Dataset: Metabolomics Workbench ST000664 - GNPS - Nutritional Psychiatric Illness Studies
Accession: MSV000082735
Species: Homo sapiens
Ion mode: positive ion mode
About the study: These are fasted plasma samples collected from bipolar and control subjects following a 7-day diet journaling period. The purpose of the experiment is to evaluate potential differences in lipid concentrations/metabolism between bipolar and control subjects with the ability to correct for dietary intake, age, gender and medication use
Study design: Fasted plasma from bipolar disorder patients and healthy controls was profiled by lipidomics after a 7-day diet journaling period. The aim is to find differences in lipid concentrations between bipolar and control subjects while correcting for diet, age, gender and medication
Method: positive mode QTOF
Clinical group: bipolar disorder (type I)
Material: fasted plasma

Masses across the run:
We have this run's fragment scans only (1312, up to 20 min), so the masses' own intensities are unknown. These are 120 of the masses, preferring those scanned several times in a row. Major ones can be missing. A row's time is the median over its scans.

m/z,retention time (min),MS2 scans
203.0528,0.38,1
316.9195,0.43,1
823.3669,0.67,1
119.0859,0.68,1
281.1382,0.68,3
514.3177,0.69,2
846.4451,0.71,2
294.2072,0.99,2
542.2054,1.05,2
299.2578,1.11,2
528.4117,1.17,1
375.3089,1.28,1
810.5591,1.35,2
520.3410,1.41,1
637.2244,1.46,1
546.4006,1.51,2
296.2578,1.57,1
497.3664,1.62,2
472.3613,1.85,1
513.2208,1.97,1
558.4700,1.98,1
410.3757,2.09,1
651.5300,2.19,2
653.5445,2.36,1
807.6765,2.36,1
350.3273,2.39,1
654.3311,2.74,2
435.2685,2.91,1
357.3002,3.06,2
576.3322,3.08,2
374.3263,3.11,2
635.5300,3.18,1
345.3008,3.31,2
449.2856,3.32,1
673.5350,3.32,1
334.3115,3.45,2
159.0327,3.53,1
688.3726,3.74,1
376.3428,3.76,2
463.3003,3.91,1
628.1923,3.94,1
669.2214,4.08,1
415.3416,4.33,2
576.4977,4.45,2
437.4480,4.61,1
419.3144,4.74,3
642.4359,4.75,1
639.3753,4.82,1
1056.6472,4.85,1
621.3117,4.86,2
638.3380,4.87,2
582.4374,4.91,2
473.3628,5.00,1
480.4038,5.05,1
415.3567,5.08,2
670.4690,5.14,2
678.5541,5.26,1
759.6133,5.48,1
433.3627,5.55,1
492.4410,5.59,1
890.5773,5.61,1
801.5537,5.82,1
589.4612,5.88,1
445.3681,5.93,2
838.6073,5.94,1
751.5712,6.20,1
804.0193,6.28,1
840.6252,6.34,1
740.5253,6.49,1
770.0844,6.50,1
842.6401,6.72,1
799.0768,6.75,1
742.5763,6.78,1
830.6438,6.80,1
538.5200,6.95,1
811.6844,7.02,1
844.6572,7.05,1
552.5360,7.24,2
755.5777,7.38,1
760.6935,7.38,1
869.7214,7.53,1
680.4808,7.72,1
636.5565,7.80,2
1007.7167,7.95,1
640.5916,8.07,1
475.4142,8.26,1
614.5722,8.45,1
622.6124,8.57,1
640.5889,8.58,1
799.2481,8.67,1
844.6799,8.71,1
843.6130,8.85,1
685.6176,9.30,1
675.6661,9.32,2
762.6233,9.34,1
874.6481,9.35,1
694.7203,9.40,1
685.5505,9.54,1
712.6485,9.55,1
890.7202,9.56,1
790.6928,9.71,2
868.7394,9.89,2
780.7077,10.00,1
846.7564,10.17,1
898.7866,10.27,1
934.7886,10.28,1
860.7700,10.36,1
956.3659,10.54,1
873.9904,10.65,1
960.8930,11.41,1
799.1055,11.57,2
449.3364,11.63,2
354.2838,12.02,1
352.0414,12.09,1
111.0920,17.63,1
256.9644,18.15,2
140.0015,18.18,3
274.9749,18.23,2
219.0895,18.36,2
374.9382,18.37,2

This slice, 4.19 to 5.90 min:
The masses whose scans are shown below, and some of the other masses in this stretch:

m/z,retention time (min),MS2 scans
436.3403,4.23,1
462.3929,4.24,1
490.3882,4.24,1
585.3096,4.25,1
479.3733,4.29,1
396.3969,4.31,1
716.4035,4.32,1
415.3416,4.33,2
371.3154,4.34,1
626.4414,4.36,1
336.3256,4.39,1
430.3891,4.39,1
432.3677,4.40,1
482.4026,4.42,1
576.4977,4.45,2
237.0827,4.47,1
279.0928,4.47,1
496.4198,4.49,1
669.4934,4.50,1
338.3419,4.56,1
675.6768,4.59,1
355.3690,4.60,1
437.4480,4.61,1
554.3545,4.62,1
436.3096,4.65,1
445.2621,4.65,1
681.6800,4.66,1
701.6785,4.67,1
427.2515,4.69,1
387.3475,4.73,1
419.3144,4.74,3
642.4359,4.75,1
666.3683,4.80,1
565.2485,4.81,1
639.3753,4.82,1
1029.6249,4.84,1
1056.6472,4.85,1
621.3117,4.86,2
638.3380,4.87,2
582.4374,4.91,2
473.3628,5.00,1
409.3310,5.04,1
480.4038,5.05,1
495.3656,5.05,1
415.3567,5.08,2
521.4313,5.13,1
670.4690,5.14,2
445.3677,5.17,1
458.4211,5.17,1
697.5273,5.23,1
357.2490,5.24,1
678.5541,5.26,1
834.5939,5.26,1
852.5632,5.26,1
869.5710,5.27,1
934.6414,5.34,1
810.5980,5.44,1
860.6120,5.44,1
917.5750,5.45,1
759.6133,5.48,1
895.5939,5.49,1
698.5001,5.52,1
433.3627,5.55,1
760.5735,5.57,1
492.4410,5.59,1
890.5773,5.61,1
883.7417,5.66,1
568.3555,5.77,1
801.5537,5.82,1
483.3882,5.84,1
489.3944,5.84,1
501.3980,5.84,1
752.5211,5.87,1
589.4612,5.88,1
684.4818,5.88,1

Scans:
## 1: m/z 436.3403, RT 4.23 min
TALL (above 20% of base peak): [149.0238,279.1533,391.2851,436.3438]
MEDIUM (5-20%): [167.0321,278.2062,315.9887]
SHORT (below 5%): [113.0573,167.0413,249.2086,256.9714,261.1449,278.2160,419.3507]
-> Best ion formula, uncertain: C26H46NO4+. A better scan would help confirm this.
Possible structures for C26H42O4 [M+NH4]+ (probability):
2-octadecoxycarbonylbenzoic acid, CCCCCCCCCCCCCCCCCCOC(=O)c1ccccc1C(=O)O, p=0.08
Dinonyl phthalate, CCCCCCCCCOC(=O)c1ccccc1C(=O)OCCCCCCCCC, p=0.08
Octyl decyl phthalate, CCCCCCCCCCOC(=O)c1ccccc1C(=O)OCCCCCCCC, p=0.04
2-(11-methylheptadecoxycarbonyl)benzoic acid, CCCCCCC(C)CCCCCCCCCCOC(=O)c1ccccc1C(=O)O, p=0.03
not listed, p=0.77
Peaks:
m/z 436.3438 C26H46NO4+ (precursor)
m/z 391.2851 C24H39O4+ loss of C2H7N
m/z 149.0238 C8H5O3+

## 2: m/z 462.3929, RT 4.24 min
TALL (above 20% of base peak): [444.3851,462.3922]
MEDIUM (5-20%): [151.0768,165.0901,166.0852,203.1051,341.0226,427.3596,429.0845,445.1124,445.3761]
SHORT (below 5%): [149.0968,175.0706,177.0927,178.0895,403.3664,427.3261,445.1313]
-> Best ion formula, uncertain: C29H52NO3+. A better scan would help confirm this.
Peaks:
m/z 462.3922 C29H52NO3+ (precursor)
m/z 444.3851 C29H50NO2+ loss of H2O
m/z 427.3596 C29H47O2+ loss of H2O + NH3

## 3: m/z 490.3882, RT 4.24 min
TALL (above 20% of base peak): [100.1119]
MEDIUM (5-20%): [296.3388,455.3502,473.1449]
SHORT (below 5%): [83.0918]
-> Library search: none. Tentative formulas, best first: C30H52NO4+, score 0.44. Precursor loses H2O + NH3 to 455.3502. Fragments with one fitting formula: 100.1119 C6H14N+.

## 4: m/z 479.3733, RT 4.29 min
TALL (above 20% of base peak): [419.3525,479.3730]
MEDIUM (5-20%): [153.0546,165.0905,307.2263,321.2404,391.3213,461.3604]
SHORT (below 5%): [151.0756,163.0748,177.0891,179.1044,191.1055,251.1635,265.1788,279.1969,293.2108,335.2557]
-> Likely formula C29H50O5 ([M+H]+, ion C29H51O5+).
Peaks:
m/z 479.3730 C29H51O5+ (precursor)
m/z 419.3525 C27H47O3+ loss of C2H4O2
m/z 391.3213 C25H43O3+ loss of C4H8O2
m/z 307.2263 C19H31O3+
m/z 293.2108 C18H29O3+
m/z 279.1969 C17H27O3+
m/z 265.1788 C16H25O3+
m/z 251.1635 C15H23O3+
m/z 165.0905 C10H13O2+
m/z 163.0748 C10H11O2+
m/z 153.0546 C8H9O3+
m/z 151.0756 C9H11O2+

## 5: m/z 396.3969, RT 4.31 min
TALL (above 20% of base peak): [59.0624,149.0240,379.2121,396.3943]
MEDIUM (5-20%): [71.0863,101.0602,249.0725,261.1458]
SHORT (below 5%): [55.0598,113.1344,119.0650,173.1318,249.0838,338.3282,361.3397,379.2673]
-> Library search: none. No formula scored well. Fragments with one fitting formula: 101.0602 C5H9O2+, 71.0863 C5H11+.

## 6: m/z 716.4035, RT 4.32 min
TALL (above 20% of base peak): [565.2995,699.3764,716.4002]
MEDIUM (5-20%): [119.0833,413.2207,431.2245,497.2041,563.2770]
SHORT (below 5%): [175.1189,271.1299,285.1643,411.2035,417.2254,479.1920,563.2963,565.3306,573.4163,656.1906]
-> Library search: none. Tentative formulas, best first: C43H55N3NaO5+, score 0.14. Precursor loses NH3 to 699.3764.

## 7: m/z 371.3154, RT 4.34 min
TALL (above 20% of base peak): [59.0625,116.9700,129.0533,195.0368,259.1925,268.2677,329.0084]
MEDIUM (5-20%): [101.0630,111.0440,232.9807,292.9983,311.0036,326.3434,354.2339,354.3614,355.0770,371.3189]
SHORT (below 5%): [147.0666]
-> Ion formula C22H43O4+; adduct and structure open. A better scan would help confirm this. Much of the strong signal is not assigned to this ion.

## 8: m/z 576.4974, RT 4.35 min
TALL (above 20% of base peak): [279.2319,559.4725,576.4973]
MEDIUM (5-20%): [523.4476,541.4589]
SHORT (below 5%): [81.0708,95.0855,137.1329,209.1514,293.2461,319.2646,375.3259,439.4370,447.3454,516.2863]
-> Likely formula C36H62O4 ([M+NH4]+, ion C36H66NO4+).
Peaks:
m/z 576.4973 C36H66NO4+ (precursor)
m/z 559.4725 C36H63O4+ loss of NH3
m/z 447.3454 C28H47O4+
m/z 375.3259 C25H43O2+
m/z 279.2319 C18H31O2+

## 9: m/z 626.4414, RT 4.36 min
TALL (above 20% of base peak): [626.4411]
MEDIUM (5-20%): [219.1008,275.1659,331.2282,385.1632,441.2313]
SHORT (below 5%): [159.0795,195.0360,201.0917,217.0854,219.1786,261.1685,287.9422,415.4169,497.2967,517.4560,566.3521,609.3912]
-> Tentatively CC(C)(C)c1cc(CCC(=O)OCC=CCOC(=O)CCc2cc(C(C)(C)C)c(O)c(C(C)(C)C)c2)cc(C(C)(C)C)c1O (C38H56O6, [M+NH4]+).
Possible structures for C38H56O6 [M+NH4]+ (probability):
CC(C)(C)c1cc(CCC(=O)OCC=CCOC(=O)CCc2cc(C(C)(C)C)c(O)c(C(C)(C)C)c2)cc(C(C)(C)C)c1O, p=0.54
not listed, p=0.46
Peaks:
m/z 626.4411 C38H60NO6+ (precursor)
m/z 385.1632 C22H25O6+
m/z 331.2282 C21H31O3+
m/z 275.1659 C17H23O3+
m/z 261.1685 C13H25O5+
m/z 219.1008 C13H15O3+
m/z 217.0854 C13H13O3+
m/z 201.0917 C13H13O2+

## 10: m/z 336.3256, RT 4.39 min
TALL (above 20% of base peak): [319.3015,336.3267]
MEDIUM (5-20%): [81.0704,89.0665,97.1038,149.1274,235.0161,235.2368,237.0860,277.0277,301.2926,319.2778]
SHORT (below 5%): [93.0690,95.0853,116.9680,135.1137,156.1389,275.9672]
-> Best ion formula, uncertain: C22H42NO+.

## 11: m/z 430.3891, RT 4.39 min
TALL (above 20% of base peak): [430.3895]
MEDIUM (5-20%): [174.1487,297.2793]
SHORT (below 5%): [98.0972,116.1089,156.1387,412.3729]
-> Likely formula C25H51NO4 ([M+H]+, ion C25H52NO4+). Likely class: Fatty Acyls.
Possible structures for C25H51NO4 [M+H]+ (probability):
CCCCCCCCCCCCCCCC(=O)OC(C)CN(CC(C)O)CC(C)O (in silico), p=0.17
not listed, p=0.83
Peaks:
m/z 430.3895 C25H52NO4+ (precursor)
m/z 297.2793 C19H37O2+
m/z 174.1487 C9H20NO2+
m/z 156.1387 C9H18NO+
m/z 98.0972 C6H12N+

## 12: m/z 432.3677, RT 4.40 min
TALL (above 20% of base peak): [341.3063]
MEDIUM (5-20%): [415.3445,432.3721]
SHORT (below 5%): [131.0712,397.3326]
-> Likely formula C24H46O5 ([M+NH4]+, ion C24H50NO5+).
Peaks:
m/z 432.3721 C24H50NO5+ (precursor)
m/z 415.3445 C24H47O5+ loss of NH3
m/z 341.3063 C21H41O3+ loss of C3H9NO2

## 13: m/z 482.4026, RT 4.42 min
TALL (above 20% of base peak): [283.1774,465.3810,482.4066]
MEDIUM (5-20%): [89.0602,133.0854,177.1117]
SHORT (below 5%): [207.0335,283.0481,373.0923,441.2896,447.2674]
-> Likely formula C25H52O7 ([M+NH4]+, ion C25H56NO7+). Likely class: Organooxygen compounds.
Possible structures for C25H52O7 [M+NH4]+ (probability):
CCCCCCCCCCCCCOCCOCCOCCOCCOCCOCCO, p=0.22
CCCCCCCCCCCC(C)OCCOCCOCCOCCOCCOCCO (in silico), p=0.10
not listed, p=0.68
Peaks:
m/z 482.4066 C25H56NO7+ (precursor)
m/z 465.3810 C25H53O7+ loss of NH3
m/z 283.1774 C12H27O7+

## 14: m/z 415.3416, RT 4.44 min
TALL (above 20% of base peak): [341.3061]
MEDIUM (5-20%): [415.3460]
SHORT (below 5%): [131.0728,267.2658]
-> Elutes with scan 12, and together they fit one molecule, C24H46O5, as [M+NH4]+ there and [M+H]+ here. That would make the ion C24H47O5+.
Peaks:
m/z 415.3460 C24H47O5+ (precursor)
m/z 341.3061 C21H41O3+ loss of C3H6O2

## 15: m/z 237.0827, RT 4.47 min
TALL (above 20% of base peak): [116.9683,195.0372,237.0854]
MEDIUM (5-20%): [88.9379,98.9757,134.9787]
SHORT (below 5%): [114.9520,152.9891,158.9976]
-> Likely inorganic or metal-containing ion.

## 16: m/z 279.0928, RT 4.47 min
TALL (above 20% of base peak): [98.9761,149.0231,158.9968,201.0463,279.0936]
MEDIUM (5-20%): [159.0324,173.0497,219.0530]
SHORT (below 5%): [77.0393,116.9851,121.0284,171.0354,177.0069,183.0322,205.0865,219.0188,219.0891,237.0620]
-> [M+H]+ of C18H15OP: Triphenylphosphine oxide, O=P(c1ccccc1)(c1ccccc1)c1ccccc1, or an isomer much like it.

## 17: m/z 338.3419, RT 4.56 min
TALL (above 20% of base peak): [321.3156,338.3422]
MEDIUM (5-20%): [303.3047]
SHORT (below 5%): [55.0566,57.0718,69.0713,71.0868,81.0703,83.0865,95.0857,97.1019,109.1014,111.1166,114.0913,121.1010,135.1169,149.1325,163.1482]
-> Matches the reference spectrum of FA 22:1 amide: C22H43NO, ion [M+H]+. Double-bond position and branching are not determined. Compound class: fatty acid amide.
Peaks:
m/z 338.3422 C22H44NO+ (precursor)
m/z 321.3156 C22H41O+ loss of NH3
m/z 303.3047 C22H39+ loss of H2O + NH3
m/z 163.1482 C12H19+
m/z 149.1325 C11H17+
m/z 135.1169 C10H15+
m/z 121.1010 C9H13+
m/z 114.0913 C6H12NO+
m/z 111.1166 C8H15+
m/z 109.1014 C8H13+
m/z 97.1019 C7H13+
m/z 95.0857 C7H11+
m/z 83.0865 C6H11+
m/z 81.0703 C6H9+

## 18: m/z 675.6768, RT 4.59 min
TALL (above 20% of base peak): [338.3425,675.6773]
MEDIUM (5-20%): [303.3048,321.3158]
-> Comes out with scan 17, and the two masses fit one molecule, C22H43NO, as [M+H]+ there and [2M+H]+ here. That would make the ion C44H87N2O2+.
Peaks:
m/z 675.6773 C44H87N2O2+ (precursor)
m/z 338.3425 C22H44NO+
m/z 321.3158 C22H41O+
m/z 303.3048 C22H39+

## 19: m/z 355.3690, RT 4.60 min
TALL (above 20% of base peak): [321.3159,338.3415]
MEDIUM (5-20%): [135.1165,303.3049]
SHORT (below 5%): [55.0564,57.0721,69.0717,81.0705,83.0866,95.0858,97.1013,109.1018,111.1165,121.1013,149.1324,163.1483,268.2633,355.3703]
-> Elutes with scan 17, and the two masses fit one molecule, C22H43NO, as [M+H]+ there and [M+NH4]+ here. The ion is then C22H47N2O+.
Peaks:
m/z 355.3703 C22H47N2O+ (precursor)
m/z 338.3415 C22H44NO+ loss of NH3
m/z 149.1324 C11H17+
m/z 135.1165 C10H15+
m/z 97.1013 C7H13+
m/z 83.0866 C6H11+

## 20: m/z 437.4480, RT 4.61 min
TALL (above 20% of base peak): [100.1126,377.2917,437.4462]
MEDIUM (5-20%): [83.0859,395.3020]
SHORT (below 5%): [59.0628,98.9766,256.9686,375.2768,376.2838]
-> Likely formula C28H56N2O ([M+H]+, ion C28H57N2O+).
Peaks:
m/z 437.4462 C28H57N2O+ (precursor)
m/z 100.1126 C6H14N+
m/z 83.0859 C6H11+

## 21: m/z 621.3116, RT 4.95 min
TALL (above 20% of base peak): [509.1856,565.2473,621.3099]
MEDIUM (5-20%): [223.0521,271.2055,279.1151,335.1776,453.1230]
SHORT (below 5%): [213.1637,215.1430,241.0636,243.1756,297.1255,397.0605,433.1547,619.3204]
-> Likely formula C33H50O7P2 ([M+H]+, ion C33H51O7P2+). Likely class: Benzene and substituted derivatives.
Peaks:
m/z 621.3099 C33H51O7P2+ (precursor)
m/z 565.2473 C29H43O7P2+ loss of C4H8
m/z 509.1856 C25H35O7P2+
m/z 453.1230 C21H27O7P2+
m/z 433.1547 C19H31O7P2+
m/z 397.0605 C17H19O7P2+
m/z 335.1776 C19H28O3P+
m/z 279.1151 C15H20O3P+
m/z 271.2055 C19H27O+
m/z 223.0521 C11H12O3P+
m/z 215.1430 C15H19O+

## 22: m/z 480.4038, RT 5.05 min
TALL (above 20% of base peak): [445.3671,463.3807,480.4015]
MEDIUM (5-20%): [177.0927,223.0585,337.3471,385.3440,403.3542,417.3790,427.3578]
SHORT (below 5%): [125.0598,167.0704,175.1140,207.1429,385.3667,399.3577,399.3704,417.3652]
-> Likely formula C29H50O4 ([M+NH4]+, ion C29H54NO4+).
Possible structures for C29H50O4 [M+NH4]+ (probability):
Alpha-Tocospiro A, CC(=O)C1(O)C(C)=C(C)C(=O)C12CCC(C)(CCCC(C)CCCC(C)CCCC(C)C)O2, p=0.11
CC(=O)C12OC(C)(CCCC(C)CCCC(C)CCCC(C)C)CCC1(O)C(=O)C(C)=C2C, p=0.07
not listed, p=0.82
Peaks:
m/z 480.4015 C29H54NO4+ (precursor)
m/z 463.3807 C29H51O4+ loss of NH3
m/z 445.3671 C29H49O3+ loss of H2O + NH3
m/z 427.3578 C29H47O2+ loss of 2 H2O + NH3
m/z 337.3471 C23H45O+
m/z 167.0704 C9H11O3+
m/z 125.0598 C7H9O2+

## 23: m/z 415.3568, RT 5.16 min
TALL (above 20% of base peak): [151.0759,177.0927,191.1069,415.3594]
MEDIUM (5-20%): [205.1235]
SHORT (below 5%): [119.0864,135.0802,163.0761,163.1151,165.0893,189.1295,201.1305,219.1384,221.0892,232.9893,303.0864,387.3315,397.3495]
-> Ion formula C28H47O2+; adduct and structure open.
Possible structures for C28H46O2 [M+H]+ (probability):
CC(C)=CCCC(C)CCCC(C)CCCC1(C)CCc2cc(O)c(C)c(C)c2O1, p=0.15
CC(C)=CCCC(C)CCCC(C)CCCC1(C)CCc2c(C)c(O)cc(C)c2O1, p=0.07
not listed, p=0.78
Peaks:
m/z 415.3594 C28H47O2+ (precursor)
m/z 219.1384 C14H19O2+
m/z 205.1235 C13H17O2+
m/z 191.1069 C12H15O2+
m/z 151.0759 C9H11O2+
m/z 135.0802 C9H11O+

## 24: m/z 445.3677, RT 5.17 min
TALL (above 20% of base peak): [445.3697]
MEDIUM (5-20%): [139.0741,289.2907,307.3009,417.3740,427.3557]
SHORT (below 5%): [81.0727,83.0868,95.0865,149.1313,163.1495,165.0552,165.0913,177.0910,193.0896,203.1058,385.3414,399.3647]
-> Ion formula C29H49O3+; adduct and structure open.
Possible structures for C29H48O3 [M+H]+ (probability):
CC(=CCC1=C(C)C(=O)C2(C)OC2(C)C1=O)CCCC(C)CCCC(C)CCCC(C)C, p=0.06
Cc1c(C)c2c(c(C=O)c1O)CCC(C)(CCCC(C)CCCC(C)CCCC(C)C)O2, p=0.04
not listed, p=0.90
Peaks:
m/z 445.3697 C29H49O3+ (precursor)
m/z 427.3557 C29H47O2+ loss of H2O
m/z 417.3740 C28H49O2+ loss of CO
m/z 399.3647 C28H47O+ loss of CH2O2
m/z 307.3009 C21H39O+
m/z 289.2907 C21H37+
m/z 203.1058 C13H15O2+
m/z 177.0910 C11H13O2+
m/z 165.0913 C10H13O2+
m/z 165.0552 C9H9O3+
m/z 95.0865 C7H11+

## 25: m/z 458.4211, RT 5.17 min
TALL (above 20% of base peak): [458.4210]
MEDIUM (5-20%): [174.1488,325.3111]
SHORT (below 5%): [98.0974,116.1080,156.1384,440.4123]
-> Ion formula C27H56NO4+; adduct and structure open. Likely class: Fatty Acyls.
Peaks:
m/z 458.4210 C27H56NO4+ (precursor)
m/z 440.4123 C27H54NO3+ loss of H2O
m/z 325.3111 C21H41O2+
m/z 174.1488 C9H20NO2+
m/z 156.1384 C9H18NO+
m/z 116.1080 C6H14NO+
m/z 98.0974 C6H12N+

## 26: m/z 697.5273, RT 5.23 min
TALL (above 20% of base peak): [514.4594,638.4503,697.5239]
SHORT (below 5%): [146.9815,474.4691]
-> [M+Na]+ of SM 32:1;O2, C37H75N2O6P.
Peaks:
m/z 697.5239 C37H75N2NaO6P+ (precursor)
m/z 638.4503 C34H66NNaO6P+ loss of C3H9N
m/z 514.4594 C32H61NNaO2+

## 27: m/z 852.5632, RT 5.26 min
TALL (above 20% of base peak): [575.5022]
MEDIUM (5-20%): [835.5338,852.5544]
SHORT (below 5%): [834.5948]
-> Level 3: PI 34:2 | C43H79O13P | [M+NH4]+.
Peaks:
m/z 852.5544 C43H83NO13P+ (precursor)
m/z 835.5338 C43H80O13P+ loss of NH3
m/z 575.5022 C37H67O4+

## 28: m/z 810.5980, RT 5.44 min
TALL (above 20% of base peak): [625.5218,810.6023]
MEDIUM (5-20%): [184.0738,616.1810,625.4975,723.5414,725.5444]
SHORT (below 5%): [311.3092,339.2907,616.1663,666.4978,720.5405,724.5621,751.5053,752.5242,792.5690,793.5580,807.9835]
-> Fragments are those of a phosphatidylcholine. Mass fits PC 38:4, C46H84NO8P, as [M+H]+. Only the total of carbons and double bonds is known.
Peaks:
m/z 810.6023 C46H85NO8P+ (precursor)
m/z 752.5242 C42H75NO8P+ loss of C4H10
m/z 724.5621 C42H79NO6P+ loss of C4H6O2
m/z 625.5218 C41H69O4+
m/z 625.4975 C37H70O5P+
m/z 339.2907 C21H39O3+
m/z 184.0738 C5H15NO4P+

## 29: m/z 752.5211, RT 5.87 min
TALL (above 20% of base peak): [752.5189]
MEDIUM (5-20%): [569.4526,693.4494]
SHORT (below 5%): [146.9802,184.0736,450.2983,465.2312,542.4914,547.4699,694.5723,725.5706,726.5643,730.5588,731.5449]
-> Likely formula C40H76NO8P ([M+Na]+, ion C40H76NNaO8P+). Likely class: Glycerophospholipids.
Peaks:
m/z 752.5189 C40H76NNaO8P+ (precursor)
m/z 693.4494 C37H67NaO8P+ loss of C3H9N

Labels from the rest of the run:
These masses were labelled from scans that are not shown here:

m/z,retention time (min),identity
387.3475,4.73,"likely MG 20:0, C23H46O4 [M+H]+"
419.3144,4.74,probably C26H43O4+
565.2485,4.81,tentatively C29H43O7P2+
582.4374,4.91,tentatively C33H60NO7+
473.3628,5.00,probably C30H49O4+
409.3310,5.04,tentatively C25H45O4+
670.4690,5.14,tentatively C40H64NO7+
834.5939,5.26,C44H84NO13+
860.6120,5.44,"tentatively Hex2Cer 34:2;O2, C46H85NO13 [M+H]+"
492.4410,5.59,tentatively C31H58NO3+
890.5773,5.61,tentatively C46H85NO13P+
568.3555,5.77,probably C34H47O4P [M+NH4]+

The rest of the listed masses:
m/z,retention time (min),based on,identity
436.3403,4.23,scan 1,tentatively C26H46NO4+
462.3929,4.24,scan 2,tentatively C29H52NO3+
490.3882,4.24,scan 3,unassigned
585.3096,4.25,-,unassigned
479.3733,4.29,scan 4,probably C29H50O5 [M+H]+
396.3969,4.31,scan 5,unassigned
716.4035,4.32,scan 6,unassigned
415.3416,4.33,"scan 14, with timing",probably [M+H]+ of the molecule that gives 432.3677 (C24H46O5)
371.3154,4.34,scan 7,probably C22H43O4+ (the spectrum may be mixed)
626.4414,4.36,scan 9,"tentatively CC(C)(C)c1cc(CCC(=O)OCC=CCOC(=O)CCc2cc(C(C)(C)C)c(O)c(C(C)(C)C)c2)cc(C(C)(C)C)c1O, C38H56O6 [M+NH4]+, usually a lab contaminant"
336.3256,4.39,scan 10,tentatively C22H42NO+
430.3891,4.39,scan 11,probably C25H51NO4 [M+H]+
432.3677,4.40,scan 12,probably C24H46O5 [M+NH4]+
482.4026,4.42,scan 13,probably C25H52O7 [M+NH4]+
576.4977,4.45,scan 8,probably C36H62O4 [M+NH4]+
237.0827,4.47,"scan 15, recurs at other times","probably an inorganic or metal-containing ion (perhaps background, or a peak's tail)"
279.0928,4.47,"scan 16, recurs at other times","likely Triphenylphosphine oxide or an isomer, C18H15OP [M+H]+, usually a lab contaminant (perhaps background, or a peak's tail)"
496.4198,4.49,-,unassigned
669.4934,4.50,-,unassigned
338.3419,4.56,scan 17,"putatively FA 22:1 amide, C22H43NO [M+H]+, usually a lab contaminant"
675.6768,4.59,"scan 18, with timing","probably [2M+H]+ of the molecule that gives 338.3419 (putatively FA 22:1 amide), usually a lab contaminant"
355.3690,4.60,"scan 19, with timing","probably [M+NH4]+ of the molecule that gives 338.3419 (putatively FA 22:1 amide), usually a lab contaminant"
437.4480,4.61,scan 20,probably C28H56N2O [M+H]+
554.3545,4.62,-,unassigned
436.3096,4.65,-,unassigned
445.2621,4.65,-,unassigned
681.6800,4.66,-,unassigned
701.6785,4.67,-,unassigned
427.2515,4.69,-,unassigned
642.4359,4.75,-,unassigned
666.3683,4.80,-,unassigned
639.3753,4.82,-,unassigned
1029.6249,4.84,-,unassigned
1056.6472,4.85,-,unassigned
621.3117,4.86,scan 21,probably C33H50O7P2 [M+H]+
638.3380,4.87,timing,probably [M+NH4]+ of the molecule that gives 621.3117 (C33H50O7P2)
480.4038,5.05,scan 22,probably C29H50O4 [M+NH4]+
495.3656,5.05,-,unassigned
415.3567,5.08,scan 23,C28H47O2+
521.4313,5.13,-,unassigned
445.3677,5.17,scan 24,C29H49O3+
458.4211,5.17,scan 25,C27H56NO4+
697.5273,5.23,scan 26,"SM 32:1;O2, C37H75N2O6P [M+Na]+"
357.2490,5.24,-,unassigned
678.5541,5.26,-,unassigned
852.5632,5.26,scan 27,"PI 34:2, C43H79O13P [M+NH4]+"
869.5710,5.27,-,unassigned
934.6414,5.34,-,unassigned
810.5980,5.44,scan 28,"PC 38:4, C46H84NO8P [M+H]+"
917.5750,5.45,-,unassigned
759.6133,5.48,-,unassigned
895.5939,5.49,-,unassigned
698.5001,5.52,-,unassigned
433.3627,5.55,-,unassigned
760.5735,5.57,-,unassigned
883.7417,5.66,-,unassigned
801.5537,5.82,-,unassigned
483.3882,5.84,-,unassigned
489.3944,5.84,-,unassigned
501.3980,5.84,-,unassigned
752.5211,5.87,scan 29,probably C40H76NO8P [M+Na]+
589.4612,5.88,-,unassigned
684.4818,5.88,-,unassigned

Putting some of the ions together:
- At 4.40 min, 2 masses probably come from one molecule, C24H46O5: 432.3677 [M+NH4]+ and 415.3416 [M+H]+.
- At 4.56 min, 3 masses probably come from one molecule, putatively FA 22:1 amide (C22H43NO), usually a lab contaminant: 338.3419 [M+H]+, 355.3690 [M+NH4]+ and 675.6768 [2M+H]+.
- At 4.86 min, 2 masses probably come from one molecule, C33H50O7P2: 621.3117 [M+H]+ and 638.3380 [M+NH4]+.